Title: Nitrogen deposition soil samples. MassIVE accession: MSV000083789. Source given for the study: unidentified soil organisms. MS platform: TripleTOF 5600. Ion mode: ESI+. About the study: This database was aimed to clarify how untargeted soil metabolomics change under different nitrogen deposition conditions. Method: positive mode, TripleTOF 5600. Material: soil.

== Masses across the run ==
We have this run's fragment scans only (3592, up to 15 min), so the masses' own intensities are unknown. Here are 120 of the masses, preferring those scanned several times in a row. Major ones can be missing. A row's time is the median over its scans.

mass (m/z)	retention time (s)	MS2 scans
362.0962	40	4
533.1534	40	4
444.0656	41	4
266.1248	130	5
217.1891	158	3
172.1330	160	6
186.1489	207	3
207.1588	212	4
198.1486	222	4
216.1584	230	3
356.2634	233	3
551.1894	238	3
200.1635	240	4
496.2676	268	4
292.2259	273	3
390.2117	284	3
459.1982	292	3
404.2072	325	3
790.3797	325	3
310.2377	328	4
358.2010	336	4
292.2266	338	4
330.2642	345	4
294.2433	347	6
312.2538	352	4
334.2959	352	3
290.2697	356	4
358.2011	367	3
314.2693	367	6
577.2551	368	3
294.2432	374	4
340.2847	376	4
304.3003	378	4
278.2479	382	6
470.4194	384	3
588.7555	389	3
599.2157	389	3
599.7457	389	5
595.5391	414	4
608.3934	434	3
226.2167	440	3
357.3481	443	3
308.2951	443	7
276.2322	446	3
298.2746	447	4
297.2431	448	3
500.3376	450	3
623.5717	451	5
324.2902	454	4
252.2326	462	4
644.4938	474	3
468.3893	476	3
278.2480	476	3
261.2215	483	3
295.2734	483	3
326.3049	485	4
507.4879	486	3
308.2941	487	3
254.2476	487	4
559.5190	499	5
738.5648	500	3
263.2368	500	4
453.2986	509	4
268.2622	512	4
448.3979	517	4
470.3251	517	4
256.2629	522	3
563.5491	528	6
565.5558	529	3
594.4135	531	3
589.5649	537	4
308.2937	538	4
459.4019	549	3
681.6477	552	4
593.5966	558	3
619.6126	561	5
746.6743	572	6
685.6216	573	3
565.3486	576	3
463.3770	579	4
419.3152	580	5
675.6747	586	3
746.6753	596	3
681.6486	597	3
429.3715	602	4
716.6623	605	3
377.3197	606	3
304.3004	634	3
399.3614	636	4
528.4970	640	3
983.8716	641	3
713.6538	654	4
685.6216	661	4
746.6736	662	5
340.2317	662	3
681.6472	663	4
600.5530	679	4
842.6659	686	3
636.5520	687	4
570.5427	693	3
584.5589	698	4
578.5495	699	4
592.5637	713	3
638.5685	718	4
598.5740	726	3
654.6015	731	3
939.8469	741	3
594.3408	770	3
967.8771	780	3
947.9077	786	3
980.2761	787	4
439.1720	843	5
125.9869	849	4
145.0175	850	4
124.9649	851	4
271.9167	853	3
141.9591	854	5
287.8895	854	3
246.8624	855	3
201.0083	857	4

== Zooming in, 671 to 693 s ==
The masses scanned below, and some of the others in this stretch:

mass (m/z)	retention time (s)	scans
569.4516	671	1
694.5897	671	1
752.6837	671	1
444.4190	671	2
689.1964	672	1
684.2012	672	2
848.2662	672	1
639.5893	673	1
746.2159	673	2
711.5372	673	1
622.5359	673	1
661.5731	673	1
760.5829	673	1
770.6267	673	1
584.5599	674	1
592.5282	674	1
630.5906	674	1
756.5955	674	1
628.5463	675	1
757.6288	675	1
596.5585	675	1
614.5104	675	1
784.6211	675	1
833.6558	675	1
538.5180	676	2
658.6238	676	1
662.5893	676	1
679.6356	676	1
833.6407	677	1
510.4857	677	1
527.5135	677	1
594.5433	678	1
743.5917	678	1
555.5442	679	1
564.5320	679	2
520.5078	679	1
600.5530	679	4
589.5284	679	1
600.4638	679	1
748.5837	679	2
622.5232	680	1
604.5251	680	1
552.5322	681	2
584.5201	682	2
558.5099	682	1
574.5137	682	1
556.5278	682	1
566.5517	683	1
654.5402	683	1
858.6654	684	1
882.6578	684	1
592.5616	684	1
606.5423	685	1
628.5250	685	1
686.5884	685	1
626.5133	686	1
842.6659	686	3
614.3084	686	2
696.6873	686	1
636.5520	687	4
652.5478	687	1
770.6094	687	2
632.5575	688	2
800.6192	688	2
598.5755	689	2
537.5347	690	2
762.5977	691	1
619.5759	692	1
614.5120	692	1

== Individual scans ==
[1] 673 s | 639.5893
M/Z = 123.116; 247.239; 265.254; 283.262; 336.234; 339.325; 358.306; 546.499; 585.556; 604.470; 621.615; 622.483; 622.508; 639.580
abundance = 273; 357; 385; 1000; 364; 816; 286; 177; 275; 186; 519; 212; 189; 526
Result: Best ion formula, uncertain: C40H79O5+. This scan alone may not settle the call. (p = 0.78).
Peak formulas, by exact mass:
123.116 C9H15+
265.254 C18H33O+
283.262 C18H35O2+
339.325 C22H43O2+
585.556 C40H73O2+ (3 H2O lost)

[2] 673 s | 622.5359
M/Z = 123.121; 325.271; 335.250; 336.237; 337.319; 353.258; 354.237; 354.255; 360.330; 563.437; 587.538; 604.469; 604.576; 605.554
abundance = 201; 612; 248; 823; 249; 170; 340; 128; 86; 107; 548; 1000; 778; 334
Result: Best ion formula, uncertain: C38H72NO5+. This scan alone may not settle the call.

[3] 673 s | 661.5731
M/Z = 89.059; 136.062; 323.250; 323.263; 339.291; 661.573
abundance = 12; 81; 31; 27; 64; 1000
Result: Ion formula C40H78NaO5+; adduct and structure open. Another ion of the same compound would help confirm this.

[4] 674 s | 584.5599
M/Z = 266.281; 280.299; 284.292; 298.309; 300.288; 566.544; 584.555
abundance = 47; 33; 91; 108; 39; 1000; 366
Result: Best ion formula, uncertain: C36H74NO4+. Another ion of the same compound would help confirm this.

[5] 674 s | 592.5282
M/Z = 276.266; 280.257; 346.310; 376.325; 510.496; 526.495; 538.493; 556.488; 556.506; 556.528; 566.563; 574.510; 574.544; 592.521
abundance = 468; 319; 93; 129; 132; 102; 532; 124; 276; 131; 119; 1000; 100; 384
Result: Ion formula C37H70NO4+; adduct and structure open. (p = 0.99).
Peak formulas, by exact mass:
276.266 C19H34N+
346.310 C23H40NO+
376.325 C24H42NO2+
556.506 C37H66NO2+ (2 H2O lost)

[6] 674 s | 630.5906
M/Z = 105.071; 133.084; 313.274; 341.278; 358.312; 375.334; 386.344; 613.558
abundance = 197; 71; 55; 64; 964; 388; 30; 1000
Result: Best ion formula, uncertain: C40H76N3O2+. (p = 0.81).
Peak formulas, by exact mass:
105.071 C8H9+
358.312 C24H40NO+
375.334 C24H43N2O+

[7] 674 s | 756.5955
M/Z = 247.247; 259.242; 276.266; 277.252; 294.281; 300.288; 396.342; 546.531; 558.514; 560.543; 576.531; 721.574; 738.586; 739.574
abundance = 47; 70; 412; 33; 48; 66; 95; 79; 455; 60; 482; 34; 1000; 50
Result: Ion C43H82NO9+, likely [M+H]+ of C43H81NO9; structure open. (p = 0.98). Class: Sphingolipids.
Peak formulas, by exact mass:
259.242 C19H31+
294.281 C19H36NO+
300.288 C18H38NO2+
560.543 C37H70NO2+
576.531 C37H70NO3+
738.586 C43H80NO8+ (H2O lost)
739.574 C43H79O9+ (NH3 lost)

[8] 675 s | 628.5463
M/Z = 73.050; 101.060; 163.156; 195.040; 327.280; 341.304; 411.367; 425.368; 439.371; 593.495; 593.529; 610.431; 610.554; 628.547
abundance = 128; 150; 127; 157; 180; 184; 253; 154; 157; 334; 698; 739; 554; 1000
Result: Best ion formula, uncertain: C37H74NO6+. This scan alone may not settle the call.

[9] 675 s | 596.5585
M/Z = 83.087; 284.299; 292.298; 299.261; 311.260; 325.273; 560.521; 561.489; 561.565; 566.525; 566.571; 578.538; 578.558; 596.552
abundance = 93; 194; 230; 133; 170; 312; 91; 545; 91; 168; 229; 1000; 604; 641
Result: Low-mass fragments fit 83.087 C6H11+. No confident formula. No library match.

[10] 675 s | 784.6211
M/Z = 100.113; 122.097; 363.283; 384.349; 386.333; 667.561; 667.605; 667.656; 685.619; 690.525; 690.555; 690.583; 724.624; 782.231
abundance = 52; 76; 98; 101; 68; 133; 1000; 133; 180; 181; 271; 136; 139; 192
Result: Best ion formula, uncertain: C45H87NO7P+. (p = 0.53).
Peak formulas, by exact mass:
384.349 C23H46NO3+
667.656 C43H87O4+
685.619 C45H81O4+
690.555 C42H77NO4P+
690.583 C39H81NO6P+ (C6H6O lost)

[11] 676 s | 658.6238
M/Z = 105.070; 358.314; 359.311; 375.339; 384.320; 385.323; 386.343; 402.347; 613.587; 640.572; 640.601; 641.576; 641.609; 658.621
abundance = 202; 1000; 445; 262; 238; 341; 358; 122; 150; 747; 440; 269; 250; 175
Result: Best ion formula, uncertain: C40H82NO5+. What was isolated is the M+2 isotope of that ion.

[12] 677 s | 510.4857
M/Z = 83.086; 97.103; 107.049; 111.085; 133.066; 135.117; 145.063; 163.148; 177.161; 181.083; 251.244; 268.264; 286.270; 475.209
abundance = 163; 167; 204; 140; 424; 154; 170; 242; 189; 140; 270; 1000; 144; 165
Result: Ion C32H64NO3+, likely [M+H]+ of C32H63NO3; structure open. (p = 0.72).
Peak formulas, by exact mass:
83.086 C6H11+
107.049 C7H7O+
133.066 C9H9O+
135.117 C10H15+
163.148 C12H19+
268.264 C17H34NO+

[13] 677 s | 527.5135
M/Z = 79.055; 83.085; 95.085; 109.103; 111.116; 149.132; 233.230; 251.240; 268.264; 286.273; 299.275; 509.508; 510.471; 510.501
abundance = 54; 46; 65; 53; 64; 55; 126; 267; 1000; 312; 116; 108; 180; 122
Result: Best ion formula, uncertain: C32H67N2O3+. This scan alone may not settle the call. (p = 0.78).
Peak formulas, by exact mass:
79.055 C6H7+
83.085 C6H11+
95.085 C7H11+
111.116 C8H15+
149.132 C11H17+
268.264 C17H34NO+
286.273 C17H36NO2+
509.508 C32H65N2O2+ (H2O lost)

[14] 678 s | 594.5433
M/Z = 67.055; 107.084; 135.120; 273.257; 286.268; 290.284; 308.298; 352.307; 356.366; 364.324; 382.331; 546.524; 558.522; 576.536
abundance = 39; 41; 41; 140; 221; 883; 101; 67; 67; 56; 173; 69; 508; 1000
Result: Likely the lipid Cer 37:2;O3 (C37H71NO4, [M+H]+). (p = 0.87).
Peak formulas, by exact mass:
107.084 C8H11+
273.257 C20H33+
290.284 C20H36N+
364.324 C23H42NO2+
382.331 C23H44NO3+
546.524 C36H68NO2+ (CH4O2 lost)
558.522 C37H68NO2+ (2 H2O lost)
576.536 C37H70NO3+ (H2O lost)

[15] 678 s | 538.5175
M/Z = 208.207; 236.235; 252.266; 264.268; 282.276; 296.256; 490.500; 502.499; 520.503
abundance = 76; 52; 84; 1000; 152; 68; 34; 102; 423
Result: [M+H]+ of Cer 18:1;O2/16:0, C34H67NO3 (rule-based lipid annotation). Double-bond positions are not determined.
Peak formulas, by exact mass:
208.207 C14H26N+
264.268 C18H34N+
296.256 C18H34NO2+
502.499 C34H64NO+ (2 H2O lost)

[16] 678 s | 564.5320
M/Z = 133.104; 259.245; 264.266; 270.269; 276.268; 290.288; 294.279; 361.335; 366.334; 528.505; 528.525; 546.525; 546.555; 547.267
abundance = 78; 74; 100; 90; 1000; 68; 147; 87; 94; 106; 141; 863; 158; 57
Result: A weak lead: Cer 36:2;O2, C36H69NO3, [M+H]+. This scan alone may not settle the call. (p = 0.57).
Peak formulas, by exact mass:
276.268 C19H34N+
294.279 C19H36NO+
366.334 C23H44NO2+
546.525 C36H68NO2+ (H2O lost)

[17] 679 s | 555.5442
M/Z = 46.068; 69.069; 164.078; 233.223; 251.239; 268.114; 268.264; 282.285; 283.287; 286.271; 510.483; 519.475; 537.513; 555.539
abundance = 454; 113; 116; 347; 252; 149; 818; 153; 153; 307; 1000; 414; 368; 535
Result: Comes out with scan 15, and together they fit one molecule, C34H67NO3, as [M+H]+ there and [M+NH4]+ here. Going by this scan only: Low-mass fragments fit 69.069 C5H9+. No confident formula. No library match.

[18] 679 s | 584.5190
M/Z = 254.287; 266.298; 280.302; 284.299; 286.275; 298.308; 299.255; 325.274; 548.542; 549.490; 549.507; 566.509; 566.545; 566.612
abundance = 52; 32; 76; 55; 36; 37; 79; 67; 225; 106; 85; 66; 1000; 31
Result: Ion formula C35H70NO5+; adduct and structure open. Some main peaks are unassigned, so the spectrum may be mixed.

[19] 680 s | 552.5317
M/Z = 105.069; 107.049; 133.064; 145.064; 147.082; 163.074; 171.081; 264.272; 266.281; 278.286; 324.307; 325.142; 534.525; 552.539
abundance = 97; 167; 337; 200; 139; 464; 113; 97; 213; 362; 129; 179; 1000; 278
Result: Ion C35H70NO3+, likely [M+H]+ of C35H69NO3; structure open. (p = 0.96).
Peak formulas, by exact mass:
105.069 C8H9+
107.049 C7H7O+
133.064 C9H9O+
278.286 C19H36N+
534.525 C35H68NO2+ (H2O lost)
552.539 C35H70NO3+ precursor

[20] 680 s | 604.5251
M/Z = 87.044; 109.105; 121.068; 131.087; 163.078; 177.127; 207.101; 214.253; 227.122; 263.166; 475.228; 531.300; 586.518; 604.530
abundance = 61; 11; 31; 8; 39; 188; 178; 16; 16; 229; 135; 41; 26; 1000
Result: Best ion formula, uncertain: C38H70NO4+. (p = 0.58).
Peak formulas, by exact mass:
87.044 C4H7O2+
177.127 C12H17O+
207.101 C12H15O3+
214.253 C14H32N+
263.166 C16H23O3+
586.518 C38H68NO3+ (H2O lost)
604.530 C38H70NO4+ precursor

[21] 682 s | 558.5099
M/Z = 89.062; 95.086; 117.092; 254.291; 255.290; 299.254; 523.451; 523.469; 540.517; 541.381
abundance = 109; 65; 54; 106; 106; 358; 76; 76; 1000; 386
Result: Best ion formula, uncertain: C33H68NO5+.

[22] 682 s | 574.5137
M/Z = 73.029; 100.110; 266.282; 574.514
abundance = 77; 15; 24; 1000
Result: Comes out with scan 19, and the two masses fit one molecule, C35H69NO3, as [M+H]+ there and [M+Na]+ here. Likely the lipid Cer 35:1;O2 (C35H69NO3, [M+Na]+). Another ion of the same compound would help confirm this. (p = 0.82).
Peak formulas, by exact mass:
73.029 C3H5O2+
266.282 C18H36N+
574.514 C35H69NNaO3+ precursor

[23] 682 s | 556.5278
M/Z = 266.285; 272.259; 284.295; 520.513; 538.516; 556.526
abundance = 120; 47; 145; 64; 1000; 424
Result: Likely the lipid Cer 34:0;O3 (C34H69NO4, [M+H]+). (p = 0.87).
Peak formulas, by exact mass:
266.285 C18H36N+
272.259 C16H34NO2+
284.295 C18H38NO+
520.513 C34H66NO2+ (2 H2O lost)
538.516 C34H68NO3+ (H2O lost)
556.526 C34H70NO4+ precursor

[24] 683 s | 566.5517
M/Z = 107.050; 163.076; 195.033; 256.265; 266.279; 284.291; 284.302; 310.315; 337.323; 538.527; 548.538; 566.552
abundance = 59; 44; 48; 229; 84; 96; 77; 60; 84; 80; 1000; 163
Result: Ion formula C36H72NO3+; adduct and structure open. (p = 1.00). Class: Sphingolipids.
Peak formulas, by exact mass:
107.050 C7H7O+
256.265 C16H34NO+
548.538 C36H70NO2+ (H2O lost)
566.552 C36H72NO3+ precursor

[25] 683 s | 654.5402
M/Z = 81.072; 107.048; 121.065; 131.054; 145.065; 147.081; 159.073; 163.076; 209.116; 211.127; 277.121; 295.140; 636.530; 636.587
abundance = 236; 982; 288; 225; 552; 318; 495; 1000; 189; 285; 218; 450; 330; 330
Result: Mass differences fit H2O to 636.530. No confident formula. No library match.

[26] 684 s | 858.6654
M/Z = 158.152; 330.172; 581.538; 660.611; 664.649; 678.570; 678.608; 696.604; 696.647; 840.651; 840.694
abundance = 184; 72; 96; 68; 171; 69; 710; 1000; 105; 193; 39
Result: Mass differences fit H2O to 840.651, C6H12O6 to 678.608. No confident formula. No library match.

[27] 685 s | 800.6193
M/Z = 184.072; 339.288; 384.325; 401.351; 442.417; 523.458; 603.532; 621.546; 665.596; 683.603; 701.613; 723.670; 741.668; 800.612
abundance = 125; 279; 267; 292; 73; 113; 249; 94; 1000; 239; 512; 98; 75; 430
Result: Formula only (level 4): ion C45H86NO10+; adduct uncertain.
Peak formulas, by exact mass:
339.288 C21H39O3+
384.325 C26H42NO+
603.532 C39H71O4+
621.546 C39H73O5+

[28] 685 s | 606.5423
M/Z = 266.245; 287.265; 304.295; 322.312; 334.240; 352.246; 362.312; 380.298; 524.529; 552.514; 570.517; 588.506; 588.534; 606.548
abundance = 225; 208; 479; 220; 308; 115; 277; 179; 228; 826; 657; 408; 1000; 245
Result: Best ion formula, uncertain: C38H72NO4+. This scan alone may not settle the call.

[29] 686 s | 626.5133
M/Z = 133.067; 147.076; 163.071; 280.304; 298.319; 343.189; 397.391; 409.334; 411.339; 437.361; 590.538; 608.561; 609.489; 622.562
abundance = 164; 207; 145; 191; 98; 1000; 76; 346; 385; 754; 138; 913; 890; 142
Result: Mass differences fit NH3 to 609.489, HCl to 590.538. No confident formula. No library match.

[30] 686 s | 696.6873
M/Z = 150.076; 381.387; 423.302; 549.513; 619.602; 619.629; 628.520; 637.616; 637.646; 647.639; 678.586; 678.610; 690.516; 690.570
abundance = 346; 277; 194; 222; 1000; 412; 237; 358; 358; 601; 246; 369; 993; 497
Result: Best ion formula, uncertain: C44H90NO4+. (p = 0.53).
Peak formulas, by exact mass:
150.076 C5H12NO4+
619.602 C41H79O3+
637.616 C41H81O4+ (C3H9N lost)
637.646 C42H85O3+ (C2H5NO lost)
647.639 C43H83O3+

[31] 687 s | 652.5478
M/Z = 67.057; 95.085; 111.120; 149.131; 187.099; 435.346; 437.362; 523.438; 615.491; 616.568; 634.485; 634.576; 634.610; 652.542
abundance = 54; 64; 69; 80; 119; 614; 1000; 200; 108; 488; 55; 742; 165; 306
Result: Lipid: TG 36:2 (C39H70O6, [M+NH4]+).
Peak formulas, by exact mass:
95.085 C7H11+
149.131 C11H17+
435.346 C27H47O4+
437.362 C27H49O4+
523.438 C32H59O5+

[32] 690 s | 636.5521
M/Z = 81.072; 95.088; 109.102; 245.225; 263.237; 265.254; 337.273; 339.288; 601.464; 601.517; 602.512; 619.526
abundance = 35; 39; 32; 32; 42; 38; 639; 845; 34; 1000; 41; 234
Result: DG 18:1_18:2, C39H70O5, [M+NH4]+; diacylglycerol by its class-specific fragments. Chain lengths come from the fragments; sn-positions and double-bond positions are open.
Peak formulas, by exact mass:
263.237 C18H31O+
337.273 C21H37O3+
339.288 C21H39O3+
601.517 C39H69O4+ (H2O + NH3 lost)
602.512 C38H68NO4+
619.526 C39H71O5+ (NH3 lost)

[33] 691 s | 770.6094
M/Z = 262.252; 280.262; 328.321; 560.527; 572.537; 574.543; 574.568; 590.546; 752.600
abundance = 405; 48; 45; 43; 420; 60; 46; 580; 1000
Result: Ion C44H84NO9+, likely [M+H]+ of C44H83NO9; structure open. (p = 0.96). Class: Sphingolipids.
Peak formulas, by exact mass:
262.252 C18H32N+
280.262 C18H34NO+
328.321 C20H42NO2+
560.527 C33H70NO5+
572.537 C38H70NO2+
590.546 C38H72NO3+
752.600 C44H82NO8+ (H2O lost)

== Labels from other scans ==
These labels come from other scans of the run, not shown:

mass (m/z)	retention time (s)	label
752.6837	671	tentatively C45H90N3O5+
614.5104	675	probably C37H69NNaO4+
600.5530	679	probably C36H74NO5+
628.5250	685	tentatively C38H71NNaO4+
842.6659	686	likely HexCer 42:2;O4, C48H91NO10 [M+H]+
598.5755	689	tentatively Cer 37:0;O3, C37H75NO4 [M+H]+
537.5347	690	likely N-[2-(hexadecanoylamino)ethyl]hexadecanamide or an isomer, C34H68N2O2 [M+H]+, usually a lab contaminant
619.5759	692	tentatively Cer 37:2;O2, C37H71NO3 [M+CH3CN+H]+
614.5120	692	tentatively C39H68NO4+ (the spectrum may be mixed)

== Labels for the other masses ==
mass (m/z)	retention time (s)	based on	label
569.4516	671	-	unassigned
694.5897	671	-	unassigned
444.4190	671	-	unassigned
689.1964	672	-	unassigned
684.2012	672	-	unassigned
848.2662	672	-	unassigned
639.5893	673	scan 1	tentatively C40H79O5+
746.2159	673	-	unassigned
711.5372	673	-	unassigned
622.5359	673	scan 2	tentatively C38H72NO5+
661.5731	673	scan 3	probably C40H78NaO5+
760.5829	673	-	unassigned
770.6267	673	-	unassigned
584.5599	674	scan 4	tentatively C36H74NO4+
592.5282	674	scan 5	C37H70NO4+
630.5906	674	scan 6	tentatively C40H76N3O2+
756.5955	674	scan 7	probably C43H81NO9 [M+H]+
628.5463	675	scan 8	tentatively C37H74NO6+
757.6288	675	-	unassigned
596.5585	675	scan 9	unassigned
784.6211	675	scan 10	tentatively C45H87NO7P+
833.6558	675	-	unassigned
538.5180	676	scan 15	Cer 18:1;O2/16:0, C34H67NO3 [M+H]+
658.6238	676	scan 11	perhaps an isotope peak of C40H82NO5+
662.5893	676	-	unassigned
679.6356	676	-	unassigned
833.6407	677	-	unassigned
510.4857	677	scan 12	probably C32H63NO3 [M+H]+
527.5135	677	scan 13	tentatively C32H67N2O3+
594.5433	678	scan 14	likely Cer 37:2;O3, C37H71NO4 [M+H]+
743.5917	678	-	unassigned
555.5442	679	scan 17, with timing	probably [M+NH4]+ of the molecule that gives 538.5180 (Cer 18:1;O2/16:0)
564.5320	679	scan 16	tentatively Cer 36:2;O2, C36H69NO3 [M+H]+
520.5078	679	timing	probably [M+H-H2O]+ of the molecule that gives 538.5180 (Cer 18:1;O2/16:0)
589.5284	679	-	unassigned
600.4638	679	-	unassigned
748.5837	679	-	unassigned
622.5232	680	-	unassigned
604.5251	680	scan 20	tentatively C38H70NO4+
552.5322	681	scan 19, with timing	probably [M+H]+ of the molecule that gives 574.5137 (likely Cer 35:1;O2)
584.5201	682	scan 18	probably C35H70NO5+ (the spectrum may be mixed)
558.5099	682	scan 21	tentatively C33H68NO5+
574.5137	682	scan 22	likely Cer 35:1;O2, C35H69NO3 [M+Na]+
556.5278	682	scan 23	likely Cer 34:0;O3, C34H69NO4 [M+H]+
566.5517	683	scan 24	C36H72NO3+
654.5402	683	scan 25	unassigned
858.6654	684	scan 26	unassigned
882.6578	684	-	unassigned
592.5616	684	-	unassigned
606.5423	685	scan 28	tentatively C38H72NO4+
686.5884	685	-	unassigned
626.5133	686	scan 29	unassigned
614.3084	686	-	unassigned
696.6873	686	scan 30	tentatively C44H90NO4+
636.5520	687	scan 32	DG 18:1_18:2, C39H70O5 [M+NH4]+
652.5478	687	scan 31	TG 36:2, C39H70O6 [M+NH4]+
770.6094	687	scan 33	probably C44H83NO9 [M+H]+
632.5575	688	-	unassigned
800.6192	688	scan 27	C45H86NO10+
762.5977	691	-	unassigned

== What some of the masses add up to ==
- At 676 s, 3 masses probably come from one molecule, Cer 18:1;O2/16:0 (C34H67NO3): 538.5180 [M+H]+, 555.5442 [M+NH4]+ and 520.5078 [M+H-H2O]+.
- At 682 s, 2 masses probably come from one molecule, likely Cer 35:1;O2 (C35H69NO3): 574.5137 [M+Na]+ and 552.5322 [M+H]+.